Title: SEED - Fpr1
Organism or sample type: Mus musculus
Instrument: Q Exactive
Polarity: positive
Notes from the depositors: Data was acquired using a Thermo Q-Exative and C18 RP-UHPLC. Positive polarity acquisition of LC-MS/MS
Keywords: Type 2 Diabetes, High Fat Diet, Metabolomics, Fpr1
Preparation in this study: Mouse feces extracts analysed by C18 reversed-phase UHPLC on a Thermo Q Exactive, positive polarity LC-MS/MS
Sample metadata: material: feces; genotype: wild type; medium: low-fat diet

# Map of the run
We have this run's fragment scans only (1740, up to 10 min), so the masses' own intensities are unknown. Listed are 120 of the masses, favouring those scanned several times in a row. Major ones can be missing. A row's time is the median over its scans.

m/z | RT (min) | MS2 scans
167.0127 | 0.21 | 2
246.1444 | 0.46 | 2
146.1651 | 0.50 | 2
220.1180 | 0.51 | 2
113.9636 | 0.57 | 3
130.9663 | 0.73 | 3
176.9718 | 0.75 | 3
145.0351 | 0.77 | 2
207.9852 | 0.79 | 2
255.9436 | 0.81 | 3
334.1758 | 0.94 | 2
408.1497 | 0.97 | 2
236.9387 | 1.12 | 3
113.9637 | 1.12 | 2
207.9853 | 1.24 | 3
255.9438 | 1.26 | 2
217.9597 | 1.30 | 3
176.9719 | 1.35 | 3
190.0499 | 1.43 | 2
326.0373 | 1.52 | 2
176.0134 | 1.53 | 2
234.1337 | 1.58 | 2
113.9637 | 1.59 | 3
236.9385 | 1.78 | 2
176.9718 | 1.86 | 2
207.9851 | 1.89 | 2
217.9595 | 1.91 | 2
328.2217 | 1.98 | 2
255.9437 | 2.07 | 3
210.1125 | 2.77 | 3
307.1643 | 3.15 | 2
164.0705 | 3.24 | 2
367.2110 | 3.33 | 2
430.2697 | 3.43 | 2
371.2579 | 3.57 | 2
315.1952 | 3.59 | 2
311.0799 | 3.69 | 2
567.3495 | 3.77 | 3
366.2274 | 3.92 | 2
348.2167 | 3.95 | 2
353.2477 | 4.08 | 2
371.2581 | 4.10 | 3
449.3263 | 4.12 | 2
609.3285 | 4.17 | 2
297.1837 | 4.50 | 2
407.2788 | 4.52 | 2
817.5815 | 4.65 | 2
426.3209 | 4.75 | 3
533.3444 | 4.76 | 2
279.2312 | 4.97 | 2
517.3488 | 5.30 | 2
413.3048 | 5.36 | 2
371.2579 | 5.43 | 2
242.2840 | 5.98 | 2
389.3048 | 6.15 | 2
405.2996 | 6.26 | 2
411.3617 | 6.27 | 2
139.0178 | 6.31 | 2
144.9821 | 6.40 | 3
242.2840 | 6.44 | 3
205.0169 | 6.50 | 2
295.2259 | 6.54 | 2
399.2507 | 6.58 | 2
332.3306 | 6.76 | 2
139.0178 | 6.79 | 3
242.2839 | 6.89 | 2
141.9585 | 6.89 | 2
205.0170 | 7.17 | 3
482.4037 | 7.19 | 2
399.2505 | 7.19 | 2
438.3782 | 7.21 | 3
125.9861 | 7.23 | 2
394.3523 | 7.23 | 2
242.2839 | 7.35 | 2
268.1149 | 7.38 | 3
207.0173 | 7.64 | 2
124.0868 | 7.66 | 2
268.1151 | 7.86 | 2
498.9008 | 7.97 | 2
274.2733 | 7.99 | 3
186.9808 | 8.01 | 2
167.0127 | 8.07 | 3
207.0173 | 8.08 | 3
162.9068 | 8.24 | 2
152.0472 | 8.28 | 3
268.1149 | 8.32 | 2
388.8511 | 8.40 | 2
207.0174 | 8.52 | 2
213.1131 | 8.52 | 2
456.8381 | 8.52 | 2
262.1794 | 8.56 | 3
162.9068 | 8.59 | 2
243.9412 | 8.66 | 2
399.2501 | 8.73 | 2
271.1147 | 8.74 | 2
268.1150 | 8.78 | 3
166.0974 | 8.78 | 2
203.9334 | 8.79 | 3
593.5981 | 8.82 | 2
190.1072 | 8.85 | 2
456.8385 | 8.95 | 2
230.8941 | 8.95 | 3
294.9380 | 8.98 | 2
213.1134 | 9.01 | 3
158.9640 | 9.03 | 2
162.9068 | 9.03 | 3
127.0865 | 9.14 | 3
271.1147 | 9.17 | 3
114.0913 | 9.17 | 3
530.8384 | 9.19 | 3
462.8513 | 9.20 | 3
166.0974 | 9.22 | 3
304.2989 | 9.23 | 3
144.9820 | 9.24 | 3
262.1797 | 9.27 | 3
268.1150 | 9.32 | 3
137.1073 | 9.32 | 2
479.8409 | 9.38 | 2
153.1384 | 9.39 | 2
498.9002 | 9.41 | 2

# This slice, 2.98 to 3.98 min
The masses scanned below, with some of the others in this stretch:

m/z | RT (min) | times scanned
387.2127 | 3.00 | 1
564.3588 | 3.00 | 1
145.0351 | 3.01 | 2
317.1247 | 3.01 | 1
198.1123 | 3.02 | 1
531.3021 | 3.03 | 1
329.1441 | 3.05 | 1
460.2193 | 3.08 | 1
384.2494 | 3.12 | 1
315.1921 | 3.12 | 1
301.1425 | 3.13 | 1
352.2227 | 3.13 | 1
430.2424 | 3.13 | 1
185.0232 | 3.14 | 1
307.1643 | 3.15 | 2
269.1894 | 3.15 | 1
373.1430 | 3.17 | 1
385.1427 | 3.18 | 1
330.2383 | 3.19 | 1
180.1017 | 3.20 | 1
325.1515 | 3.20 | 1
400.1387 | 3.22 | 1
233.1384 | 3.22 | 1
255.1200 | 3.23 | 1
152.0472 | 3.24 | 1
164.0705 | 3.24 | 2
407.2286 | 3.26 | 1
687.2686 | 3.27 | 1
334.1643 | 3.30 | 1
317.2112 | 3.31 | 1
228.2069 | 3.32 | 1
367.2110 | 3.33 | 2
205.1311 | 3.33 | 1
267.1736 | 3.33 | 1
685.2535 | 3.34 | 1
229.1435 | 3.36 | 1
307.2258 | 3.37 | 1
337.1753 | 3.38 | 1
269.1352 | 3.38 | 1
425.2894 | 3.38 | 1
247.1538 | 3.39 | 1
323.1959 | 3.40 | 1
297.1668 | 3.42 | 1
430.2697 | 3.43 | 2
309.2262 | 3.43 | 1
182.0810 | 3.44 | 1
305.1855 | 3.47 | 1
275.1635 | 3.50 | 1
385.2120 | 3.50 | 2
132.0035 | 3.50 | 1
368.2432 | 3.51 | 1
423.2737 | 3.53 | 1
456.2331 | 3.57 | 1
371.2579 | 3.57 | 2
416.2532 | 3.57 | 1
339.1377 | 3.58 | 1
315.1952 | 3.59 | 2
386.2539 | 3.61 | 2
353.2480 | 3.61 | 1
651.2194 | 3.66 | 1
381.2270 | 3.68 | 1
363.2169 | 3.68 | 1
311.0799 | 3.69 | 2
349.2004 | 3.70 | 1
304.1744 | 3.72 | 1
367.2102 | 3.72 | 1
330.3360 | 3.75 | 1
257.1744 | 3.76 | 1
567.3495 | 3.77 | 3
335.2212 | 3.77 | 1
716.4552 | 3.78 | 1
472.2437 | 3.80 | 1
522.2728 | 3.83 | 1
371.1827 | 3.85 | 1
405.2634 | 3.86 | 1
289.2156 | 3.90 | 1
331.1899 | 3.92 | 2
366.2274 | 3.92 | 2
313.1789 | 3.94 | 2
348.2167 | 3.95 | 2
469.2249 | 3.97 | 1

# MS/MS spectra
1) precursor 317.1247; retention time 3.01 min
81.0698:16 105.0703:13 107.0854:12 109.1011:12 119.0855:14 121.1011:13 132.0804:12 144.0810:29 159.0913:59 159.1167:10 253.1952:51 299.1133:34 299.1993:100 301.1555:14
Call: Ion C15H17N4O4+, likely [M+H]+ of C15H16N4O4; structure open. A better scan would help confirm this. (p = 0.78).
Peak assignments: 299.1133 C15H15N4O3+; 159.1167 C12H15+; 159.0913 C10H11N2+; 144.0810 C10H10N+; 132.0804 C9H10N+; 121.1011 C9H13+; 119.0855 C9H11+; 109.1011 C8H13+; 107.0854 C8H11+; 105.0703 C8H9+; 81.0698 C6H9+

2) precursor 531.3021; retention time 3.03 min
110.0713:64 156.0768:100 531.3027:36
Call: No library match. Tentative formulas, best first: C24H43N4O9+, score 0.21. Low-mass fragments fit 156.0768 C6H10N3O2+, 110.0713 C5H8N3+. Often a marker: 110.0713 (histidine immonium); isomers are possible.

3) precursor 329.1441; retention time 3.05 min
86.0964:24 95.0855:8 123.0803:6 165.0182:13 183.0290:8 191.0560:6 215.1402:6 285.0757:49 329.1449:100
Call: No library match. No formula scored well. Low-mass fragments fit 123.0803 C8H11O+, 95.0855 C7H11+, 86.0964 C5H12N+. Often a marker: 86.0964 (leucine or isoleucine immonium); isomers are possible.

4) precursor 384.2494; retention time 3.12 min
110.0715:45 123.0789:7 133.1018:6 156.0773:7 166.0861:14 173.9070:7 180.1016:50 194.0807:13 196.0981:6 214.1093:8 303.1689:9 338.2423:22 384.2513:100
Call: Ion formula probably C19H34N3O5+. (p = 0.70).
Peak assignments: 384.2513 C19H34N3O5+ (precursor); 194.0807 C10H12NO3+; 180.1016 C10H14NO2+; 166.0861 C9H12NO2+; 156.0773 C6H10N3O2+; 133.1018 C10H13+; 123.0789 C6H9N3+•; 110.0715 C5H8N3+

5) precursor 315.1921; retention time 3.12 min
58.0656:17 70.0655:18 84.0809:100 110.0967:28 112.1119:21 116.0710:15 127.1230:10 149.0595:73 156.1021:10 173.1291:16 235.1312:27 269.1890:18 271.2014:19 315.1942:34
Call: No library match. No formula scored well. Losses from the precursor: CO2 to 271.2014, C8H13NO5 to 112.1119. Low-mass fragments fit 156.1021 C8H14NO2+, 127.1230 C7H15N2+, 116.0710 C5H10NO2+, 112.1119 C7H14N+, 110.0967 C7H12N+, 84.0809 C5H10N+, 70.0655 C4H8N+, 58.0656 C3H8N+. Often a marker: 84.0809 (lysine or pipecolate immonium), 70.0655 (proline immonium); isomers are possible.

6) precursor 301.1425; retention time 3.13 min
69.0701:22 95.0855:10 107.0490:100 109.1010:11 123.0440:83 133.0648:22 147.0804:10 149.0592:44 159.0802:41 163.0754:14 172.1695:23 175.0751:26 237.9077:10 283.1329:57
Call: The ion is C18H21O4+. (p = 1.00).
Peak assignments: 283.1329 C18H19O3+; 175.0751 C11H11O2+; 163.0754 C10H11O2+; 159.0802 C11H11O+; 149.0592 C9H9O2+; 147.0804 C10H11O+; 133.0648 C9H9O+; 123.0440 C7H7O2+; 109.1010 C8H13+; 107.0490 C7H7O+; 95.0855 C7H11+; 69.0701 C5H9+

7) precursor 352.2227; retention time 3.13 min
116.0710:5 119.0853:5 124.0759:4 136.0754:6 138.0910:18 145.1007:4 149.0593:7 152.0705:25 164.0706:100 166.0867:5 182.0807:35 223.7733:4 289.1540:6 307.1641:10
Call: Ion formula probably C18H30N3O4+. (p = 0.53).
Peak assignments: 307.1641 C16H23N2O4+; 289.1540 C16H21N2O3+; 182.0807 C9H12NO3+; 166.0867 C9H12NO2+; 164.0706 C9H10NO2+; 152.0705 C8H10NO2+; 149.0593 C9H9O2+; 145.1007 C11H13+; 138.0910 C8H12NO+; 136.0754 C8H10NO+; 124.0759 C7H10NO+; 119.0853 C9H11+; 116.0710 C5H10NO2+

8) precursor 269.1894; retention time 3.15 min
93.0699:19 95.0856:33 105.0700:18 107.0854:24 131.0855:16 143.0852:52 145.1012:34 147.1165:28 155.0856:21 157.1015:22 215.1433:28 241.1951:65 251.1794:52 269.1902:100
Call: The ion is C19H25O+. (p = 0.93).
Peak assignments: 269.1902 C19H25O+ (precursor); 251.1794 C19H23+; 241.1951 C18H25+; 215.1433 C15H19O+; 157.1015 C12H13+; 155.0856 C12H11+; 147.1165 C11H15+; 145.1012 C11H13+; 143.0852 C11H11+; 131.0855 C10H11+; 107.0854 C8H11+; 105.0700 C8H9+; 95.0856 C7H11+; 93.0699 C7H9+

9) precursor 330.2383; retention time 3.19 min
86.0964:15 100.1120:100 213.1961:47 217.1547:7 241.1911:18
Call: Ion C16H32N3O4+, likely [M+H]+ of C16H31N3O4; structure open. (p = 0.98).
Peak assignments: 241.1911 C13H25N2O2+; 217.1547 C10H21N2O3+; 213.1961 C12H25N2O+; 100.1120 C6H14N+; 86.0964 C5H12N+

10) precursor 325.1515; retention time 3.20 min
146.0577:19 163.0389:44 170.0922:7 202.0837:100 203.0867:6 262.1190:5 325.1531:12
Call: The ion is C17H22N2NaO3+. This ion alone may not settle the call. (p = 0.95).
Peak assignments: 325.1531 C17H22N2NaO3+ (precursor); 202.0837 C10H13NNaO2+; 163.0389 C9H7O3+; 146.0577 C7H9NNaO+

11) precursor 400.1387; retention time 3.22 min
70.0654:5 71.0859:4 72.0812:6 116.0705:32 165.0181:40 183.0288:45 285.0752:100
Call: The ion is C21H22NO7+. (p = 0.96). Likely class: Flavonoids.
Peak assignments: 285.0752 C16H13O5+; 183.0288 C8H7O5+; 165.0181 C8H5O4+; 116.0705 C5H10NO2+; 72.0812 C4H10N+; 71.0859 C5H11+; 70.0654 C4H8N+

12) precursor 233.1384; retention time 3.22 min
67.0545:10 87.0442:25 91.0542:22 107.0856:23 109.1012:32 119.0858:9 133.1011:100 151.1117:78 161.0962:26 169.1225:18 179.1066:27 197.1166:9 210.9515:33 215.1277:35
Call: Ion C11H21O5+, likely [M+H]+ of C11H20O5; structure open. (p = 0.98).
Peak assignments: 215.1277 C11H19O4+; 197.1166 C11H17O3+; 179.1066 C11H15O2+; 169.1225 C10H17O2+; 161.0962 C11H13O+; 151.1117 C10H15O+; 133.1011 C10H13+; 119.0858 C9H11+; 109.1012 C8H13+; 107.0856 C8H11+; 91.0542 C7H7+; 87.0442 C4H7O2+; 67.0545 C5H7+
Chance of each structure for C11H20O5 [M+H]+: 3-hydroxyundecanedioic acid, O=C(O)CCCCCCCC(O)CC(=O)O, p=0.46; none of these, p=0.54

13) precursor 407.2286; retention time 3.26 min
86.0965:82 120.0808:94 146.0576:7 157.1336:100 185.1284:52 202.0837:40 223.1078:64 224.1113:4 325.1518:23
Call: Ion C20H31N4O5+, likely [M+H]+ of C20H30N4O5; structure open. (p = 0.95). Likely class: Polypeptides.
Peak assignments: 325.1518 C14H21N4O5+; 223.1078 C11H15N2O3+; 185.1284 C9H17N2O2+; 157.1336 C8H17N2O+; 120.0808 C8H10N+; 86.0965 C5H12N+
Chance of each structure for C20H30N4O5 [M+H]+: CC(C)CC(NC(=O)C(C)N)C(=O)NC(Cc1ccccc1)C(=O)NCC(=O)O (in silico), p=0.12; none of these, p=0.88

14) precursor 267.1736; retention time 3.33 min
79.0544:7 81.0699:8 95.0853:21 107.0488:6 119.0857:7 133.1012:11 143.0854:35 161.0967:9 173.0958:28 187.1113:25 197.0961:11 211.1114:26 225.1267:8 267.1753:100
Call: Tentatively Methyltrienolone, CC1(O)CCC2C3CCC4=CC(=O)CCC4=C3C=CC21C or a related isomer (C19H24O2, [M+H-H2O]+). (p = 0.60).
Peak assignments: 267.1753 C19H23O+ (precursor); 225.1267 C16H17O+; 211.1114 C15H15O+; 197.0961 C14H13O+; 187.1113 C13H15O+; 173.0958 C12H13O+; 161.0967 C11H13O+; 143.0854 C11H11+; 133.1012 C10H13+; 119.0857 C9H11+; 107.0488 C7H7O+; 95.0853 C7H11+; 81.0699 C6H9+; 79.0544 C6H7+
Chance of each structure for C19H24O2 [M+H-H2O]+: Methyltrienolone, CC1(O)CCC2C3CCC4=CC(=O)CCC4=C3C=CC21C, p=0.38; COc1ccc2c(c1)CCC1C2=CCC2(C)C(O)CCC12, p=0.04; none of these, p=0.58

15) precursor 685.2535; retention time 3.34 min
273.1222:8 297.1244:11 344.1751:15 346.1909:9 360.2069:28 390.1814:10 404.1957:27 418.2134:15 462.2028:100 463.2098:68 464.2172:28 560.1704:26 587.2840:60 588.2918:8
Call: Ion C33H41N4O10S+, likely [M+H]+ of C33H40N4O10S; structure open. (p = 0.76). Likely class: Tetrapyrroles and derivatives.
Peak assignments: 560.1704 C26H30N3O9S+; 462.2028 C26H28N3O5+; 418.2134 C25H28N3O3+; 390.1814 C23H24N3O3+; 360.2069 C23H26N3O+; 346.1909 C22H24N3O+; 344.1751 C22H22N3O+
Chance of each structure for C33H40N4O10S [M+H]+: CCC1=C(C)C(=CC2=NC(=Cc3[nH]c(CC4NC(=O)C(C)=C4C(C)OS(=O)(=O)O)c(C)c3CCC(=O)O)C(CCC(=O)O)=C2C)NC1=O (in silico), p=0.10; none of these, p=0.90

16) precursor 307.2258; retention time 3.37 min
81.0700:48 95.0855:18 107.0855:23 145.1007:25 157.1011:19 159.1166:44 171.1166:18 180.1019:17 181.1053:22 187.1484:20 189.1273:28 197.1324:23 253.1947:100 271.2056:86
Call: Ion C19H31O3+, likely [M+H]+ of C19H30O3; structure open. (p = 0.94). Likely class: Steroids and steroid derivatives.
Peak assignments: 271.2056 C19H27O+; 253.1947 C19H25+; 189.1273 C13H17O+; 187.1484 C14H19+; 159.1166 C12H15+; 157.1011 C12H13+; 145.1007 C11H13+; 107.0855 C8H11+; 95.0855 C7H11+; 81.0700 C6H9+
Chance of each structure for C19H30O3 [M+H]+: CC12CC(O)C3C(CCC4CC(O)CCC43C)C1CCC2=O, p=0.12; Androstenetriol, CC12CCC(O)CC1=CCC1C2CCC2(C)C(O)C(O)CC12, p=0.12; 3beta,7alpha-dihydroxy-5alpha-androstan-17-one, CC12CCC3C(C(O)CC4CC(O)CCC43C)C1CCC2=O, p=0.07; CC12CCC(O)CC1=CCC1C2CCC2(C)C(O)CC(O)C12, p=0.05; CC12CCC3C(CC(O)C4CC(O)CCC43C)C1CCC2=O, p=0.04; none of these, p=0.60

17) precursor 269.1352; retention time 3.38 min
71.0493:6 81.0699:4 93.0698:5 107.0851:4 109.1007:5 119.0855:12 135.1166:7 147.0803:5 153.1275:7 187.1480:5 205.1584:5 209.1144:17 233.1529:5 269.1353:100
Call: Ion C12H22NaO5+, likely [M+Na]+ of C12H22O5; structure open. This ion alone may not settle the call. (p = 0.91).
Peak assignments: 269.1353 C12H22NaO5+ (precursor); 209.1144 C10H18NaO3+; 153.1275 C10H17O+; 147.0803 C10H11O+; 135.1166 C10H15+; 119.0855 C9H11+; 109.1007 C8H13+; 107.0851 C8H11+; 93.0698 C7H9+; 81.0699 C6H9+; 71.0493 C4H7O+

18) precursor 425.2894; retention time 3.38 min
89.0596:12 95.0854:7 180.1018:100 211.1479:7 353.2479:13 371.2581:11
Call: Ion C24H41O6+, likely [M+H]+ of C24H40O6; structure open. Some main peaks are unassigned, so the spectrum may be mixed.

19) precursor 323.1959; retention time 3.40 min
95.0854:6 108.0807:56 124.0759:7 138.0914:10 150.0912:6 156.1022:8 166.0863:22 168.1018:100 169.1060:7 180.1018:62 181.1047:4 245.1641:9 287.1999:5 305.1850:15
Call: Ion formula probably C17H27N2O4+. (p = 0.64).
Peak assignments: 305.1850 C17H25N2O3+; 245.1641 C15H21N2O+; 180.1018 C10H14NO2+; 168.1018 C9H14NO2+; 166.0863 C9H12NO2+; 156.1022 C8H14NO2+; 150.0912 C9H12NO+; 138.0914 C8H12NO+; 124.0759 C7H10NO+; 108.0807 C7H10N+; 95.0854 C7H11+

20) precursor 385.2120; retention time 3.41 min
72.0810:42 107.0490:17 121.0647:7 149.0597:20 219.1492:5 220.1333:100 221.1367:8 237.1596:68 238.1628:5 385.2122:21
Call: The ion is C22H29N2O4+. (p = 0.98).
Peak assignments: 385.2122 C22H29N2O4+ (precursor); 237.1596 C13H21N2O2+; 220.1333 C13H18NO2+; 219.1492 C13H19N2O+; 149.0597 C9H9O2+; 121.0647 C8H9O+; 107.0490 C7H7O+; 72.0810 C4H10N+

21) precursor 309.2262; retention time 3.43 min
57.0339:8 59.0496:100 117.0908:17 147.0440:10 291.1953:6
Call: Ion C15H33O6+, likely [M+H]+ of C15H32O6; structure open. (p = 0.94). Likely class: Organooxygen compounds.
Peak assignments: 117.0908 C6H13O2+; 59.0496 C3H7O+; 57.0339 C3H5O+
Chance of each structure for C15H32O6 [M+H]+: PPG (5), CC(O)COC(C)COC(C)COC(C)COC(C)CO, p=0.28; CC(O)COCC(C)OC(C)COCC(C)OC(C)CO, p=0.08; CC(O)COC(C)COCC(C)OCC(C)OCC(C)O, p=0.04; OCCCOCCCOCCCOCCCOCCCO, p=0.03; none of these, p=0.57

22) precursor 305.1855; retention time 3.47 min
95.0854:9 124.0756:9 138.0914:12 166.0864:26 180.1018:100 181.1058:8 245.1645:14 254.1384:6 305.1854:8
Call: The ion is C17H25N2O3+. (p = 0.98).
Peak assignments: 305.1854 C17H25N2O3+ (precursor); 245.1645 C15H21N2O+; 180.1018 C10H14NO2+; 166.0864 C9H12NO2+; 138.0914 C8H12NO+; 124.0756 C7H10NO+; 95.0854 C7H11+

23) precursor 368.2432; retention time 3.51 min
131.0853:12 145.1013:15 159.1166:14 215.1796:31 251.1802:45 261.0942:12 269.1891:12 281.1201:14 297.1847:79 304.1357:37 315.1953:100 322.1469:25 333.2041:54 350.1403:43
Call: Ion C20H34NO5+, likely [M+NH4]+ of C20H30O5; structure open. (p = 0.98).
Peak assignments: 315.1953 C20H27O3+; 297.1847 C20H25O2+; 269.1891 C19H25O+; 251.1802 C19H23+; 215.1796 C16H23+; 159.1166 C12H15+; 145.1013 C11H13+; 131.0853 C10H11+

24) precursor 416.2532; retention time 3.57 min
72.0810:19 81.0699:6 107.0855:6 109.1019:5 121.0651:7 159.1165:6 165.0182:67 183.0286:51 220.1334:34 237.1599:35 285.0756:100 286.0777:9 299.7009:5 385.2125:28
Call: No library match. No formula scored well. Losses from the precursor: CH5N to 385.2125. Low-mass fragments fit 159.1165 C12H15+, 121.0651 C8H9O+, 107.0855 C8H11+, 81.0699 C6H9+, 72.0810 C4H10N+.

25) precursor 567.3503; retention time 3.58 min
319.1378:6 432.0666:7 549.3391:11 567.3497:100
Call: Ion formula probably C29H52NaO9+. (p = 0.63).
Peak assignments: 567.3497 C29H52NaO9+ (precursor); 549.3391 C29H50NaO8+; 319.1378 C14H23O8+

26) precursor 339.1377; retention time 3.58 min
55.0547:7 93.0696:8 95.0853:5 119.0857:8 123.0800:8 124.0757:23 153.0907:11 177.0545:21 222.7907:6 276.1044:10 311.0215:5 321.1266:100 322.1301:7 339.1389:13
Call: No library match. Tentative formulas, best first: C16H23N2O4S+, score 0.32. Losses from the precursor: H2O to 321.1266. Low-mass fragments fit 124.0757 C7H10NO+, 119.0857 C9H11+, 95.0853 C7H11+, 93.0696 C7H9+, 55.0547 C4H7+.

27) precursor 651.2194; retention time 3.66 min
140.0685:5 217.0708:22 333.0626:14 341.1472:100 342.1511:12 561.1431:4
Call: Ion formula probably C36H36NaO10+. This ion alone may not settle the call.

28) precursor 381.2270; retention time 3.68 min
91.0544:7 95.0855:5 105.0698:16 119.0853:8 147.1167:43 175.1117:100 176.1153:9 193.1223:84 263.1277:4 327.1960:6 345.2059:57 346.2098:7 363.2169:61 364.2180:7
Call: The ion is C21H33O6+. (p = 0.99).
Peak assignments: 363.2169 C21H31O5+; 345.2059 C21H29O4+; 327.1960 C21H27O3+; 263.1277 C15H19O4+; 193.1223 C12H17O2+; 175.1117 C12H15O+; 147.1167 C11H15+; 119.0853 C9H11+; 105.0698 C8H9+; 95.0855 C7H11+; 91.0544 C7H7+

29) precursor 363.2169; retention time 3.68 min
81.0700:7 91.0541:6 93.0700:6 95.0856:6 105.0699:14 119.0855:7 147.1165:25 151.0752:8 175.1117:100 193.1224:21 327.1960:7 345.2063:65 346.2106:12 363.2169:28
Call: The ion is C21H31O5+. (p = 1.00).
Peak assignments: 363.2169 C21H31O5+ (precursor); 345.2063 C21H29O4+; 327.1960 C21H27O3+; 193.1224 C12H17O2+; 175.1117 C12H15O+; 151.0752 C9H11O2+; 147.1165 C11H15+; 119.0855 C9H11+; 105.0699 C8H9+; 95.0856 C7H11+; 93.0700 C7H9+; 91.0541 C7H7+; 81.0700 C6H9+

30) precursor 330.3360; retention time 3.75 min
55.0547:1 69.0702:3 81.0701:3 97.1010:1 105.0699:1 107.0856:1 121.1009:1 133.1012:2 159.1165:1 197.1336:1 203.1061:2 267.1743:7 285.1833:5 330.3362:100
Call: The ion is C20H44NO2+. A better scan would help confirm this.

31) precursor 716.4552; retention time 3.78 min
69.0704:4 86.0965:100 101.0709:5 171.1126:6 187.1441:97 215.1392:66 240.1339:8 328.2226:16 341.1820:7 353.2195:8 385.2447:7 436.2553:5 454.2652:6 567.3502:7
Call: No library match. No formula scored well. Low-mass fragments fit 171.1126 C8H15N2O2+, 101.0709 C4H9N2O+, 86.0965 C5H12N+. Often a marker: 86.0965 (leucine or isoleucine immonium); isomers are possible.

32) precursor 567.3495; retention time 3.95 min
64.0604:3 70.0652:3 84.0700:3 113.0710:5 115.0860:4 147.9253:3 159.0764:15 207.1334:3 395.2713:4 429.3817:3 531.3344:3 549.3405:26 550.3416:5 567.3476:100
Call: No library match. Tentative formulas, best first: C27H47N6O7+, score 0.26. Losses from the precursor: H2O to 549.3405. Low-mass fragments fit 159.0764 C6H11N2O3+, 115.0860 C5H11N2O+, 113.0710 C5H9N2O+, 70.0652 C4H8N+.

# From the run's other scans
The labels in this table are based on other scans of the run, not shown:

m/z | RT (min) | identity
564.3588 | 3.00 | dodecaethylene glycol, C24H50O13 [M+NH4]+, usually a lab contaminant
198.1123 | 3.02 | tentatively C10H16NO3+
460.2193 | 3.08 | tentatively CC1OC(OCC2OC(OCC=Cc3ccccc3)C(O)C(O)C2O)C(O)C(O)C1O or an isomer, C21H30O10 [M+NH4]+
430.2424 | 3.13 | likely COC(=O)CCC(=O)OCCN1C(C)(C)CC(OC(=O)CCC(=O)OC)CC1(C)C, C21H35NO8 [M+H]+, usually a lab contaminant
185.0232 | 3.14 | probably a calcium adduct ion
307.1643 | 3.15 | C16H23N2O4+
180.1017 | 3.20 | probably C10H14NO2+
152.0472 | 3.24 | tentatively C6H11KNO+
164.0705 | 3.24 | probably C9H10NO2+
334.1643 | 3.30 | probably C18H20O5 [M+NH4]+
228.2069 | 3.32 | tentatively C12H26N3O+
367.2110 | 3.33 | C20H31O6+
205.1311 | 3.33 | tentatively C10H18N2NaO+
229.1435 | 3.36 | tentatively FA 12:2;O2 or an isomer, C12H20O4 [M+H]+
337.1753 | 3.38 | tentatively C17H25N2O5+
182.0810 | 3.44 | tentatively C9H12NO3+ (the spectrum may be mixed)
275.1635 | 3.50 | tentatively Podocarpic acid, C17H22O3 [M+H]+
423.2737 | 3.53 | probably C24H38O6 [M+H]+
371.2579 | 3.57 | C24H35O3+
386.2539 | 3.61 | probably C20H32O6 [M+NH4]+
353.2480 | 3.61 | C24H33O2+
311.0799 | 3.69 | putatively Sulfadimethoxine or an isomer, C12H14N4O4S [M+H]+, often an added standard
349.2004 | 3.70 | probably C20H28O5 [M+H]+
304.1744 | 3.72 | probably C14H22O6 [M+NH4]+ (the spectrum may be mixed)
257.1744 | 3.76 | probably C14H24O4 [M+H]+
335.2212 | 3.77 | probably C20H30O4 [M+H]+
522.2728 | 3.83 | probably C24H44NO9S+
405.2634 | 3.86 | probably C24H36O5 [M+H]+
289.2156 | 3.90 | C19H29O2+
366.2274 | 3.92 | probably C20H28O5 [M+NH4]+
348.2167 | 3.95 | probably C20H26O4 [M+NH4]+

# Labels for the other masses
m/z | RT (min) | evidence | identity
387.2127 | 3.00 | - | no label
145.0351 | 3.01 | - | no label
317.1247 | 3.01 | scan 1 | probably C15H16N4O4 [M+H]+
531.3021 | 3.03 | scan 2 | no label
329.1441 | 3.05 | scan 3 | no label
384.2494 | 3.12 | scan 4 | tentatively C19H34N3O5+
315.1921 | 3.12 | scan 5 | no label
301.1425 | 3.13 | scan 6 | C18H21O4+
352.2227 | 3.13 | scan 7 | tentatively C18H30N3O4+
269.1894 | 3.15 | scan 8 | C19H25O+
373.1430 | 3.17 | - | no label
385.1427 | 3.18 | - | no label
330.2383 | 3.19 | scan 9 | probably C16H31N3O4 [M+H]+
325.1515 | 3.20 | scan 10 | probably C17H22N2NaO3+
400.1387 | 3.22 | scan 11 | C21H22NO7+
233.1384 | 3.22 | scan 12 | probably C11H20O5 [M+H]+
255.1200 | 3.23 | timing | probably [M+Na]+ of the molecule that gives 233.1384 (C11H20O5)
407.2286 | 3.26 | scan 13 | probably C20H30N4O5 [M+H]+
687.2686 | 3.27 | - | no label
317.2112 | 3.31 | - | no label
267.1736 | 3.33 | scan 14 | tentatively Methyltrienolone or an isomer, C19H24O2 [M+H-H2O]+
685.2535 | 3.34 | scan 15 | probably C33H40N4O10S [M+H]+
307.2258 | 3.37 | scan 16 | probably C19H30O3 [M+H]+
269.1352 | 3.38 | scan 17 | probably C12H22O5 [M+Na]+
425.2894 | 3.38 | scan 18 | probably C24H40O6 [M+H]+ (the spectrum may be mixed)
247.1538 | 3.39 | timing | probably [M+H]+ of the molecule that gives 269.1352 (C12H22O5)
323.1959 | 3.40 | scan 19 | tentatively C17H27N2O4+
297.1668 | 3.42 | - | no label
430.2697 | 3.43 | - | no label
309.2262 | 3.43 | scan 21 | probably C15H32O6 [M+H]+
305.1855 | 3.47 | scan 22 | C17H25N2O3+
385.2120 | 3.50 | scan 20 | C22H29N2O4+
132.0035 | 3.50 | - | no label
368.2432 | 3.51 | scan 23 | probably C20H30O5 [M+NH4]+
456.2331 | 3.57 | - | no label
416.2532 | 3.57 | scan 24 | no label
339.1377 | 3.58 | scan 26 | no label
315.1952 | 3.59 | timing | probably [M+H-2H2O]+ of the molecule that gives 368.2432 (C20H30O5)
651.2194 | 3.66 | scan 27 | tentatively C36H36NaO10+
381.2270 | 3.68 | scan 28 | C21H33O6+
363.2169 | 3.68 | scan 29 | C21H31O5+
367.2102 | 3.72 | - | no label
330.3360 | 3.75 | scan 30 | probably C20H44NO2+
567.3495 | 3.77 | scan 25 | tentatively C29H52NaO9+
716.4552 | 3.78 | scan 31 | no label
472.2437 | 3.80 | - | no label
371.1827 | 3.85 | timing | probably [M+Na]+ of the molecule that gives 366.2274 (C20H28O5)
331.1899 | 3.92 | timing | probably [M+H-H2O]+ of the molecule that gives 366.2274 (C20H28O5)
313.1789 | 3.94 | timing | probably [M+H-2H2O]+ of the molecule that gives 366.2274 (C20H28O5)
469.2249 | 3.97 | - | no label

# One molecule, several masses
- At 3.22 min, 2 masses probably come from one molecule, C11H20O5: 233.1384 [M+H]+ and 255.1200 [M+Na]+.
- At 3.38 min, 2 masses probably come from one molecule, C12H22O5: 269.1352 [M+Na]+ and 247.1538 [M+H]+.
- At 3.51 min, 2 masses probably come from one molecule, C20H30O5: 368.2432 [M+NH4]+ and 315.1952 [M+H-2H2O]+.
- At 3.92 min, 4 masses probably come from one molecule, C20H28O5: 366.2274 [M+NH4]+, 371.1827 [M+Na]+, 331.1899 [M+H-H2O]+ and 313.1789 [M+H-2H2O]+.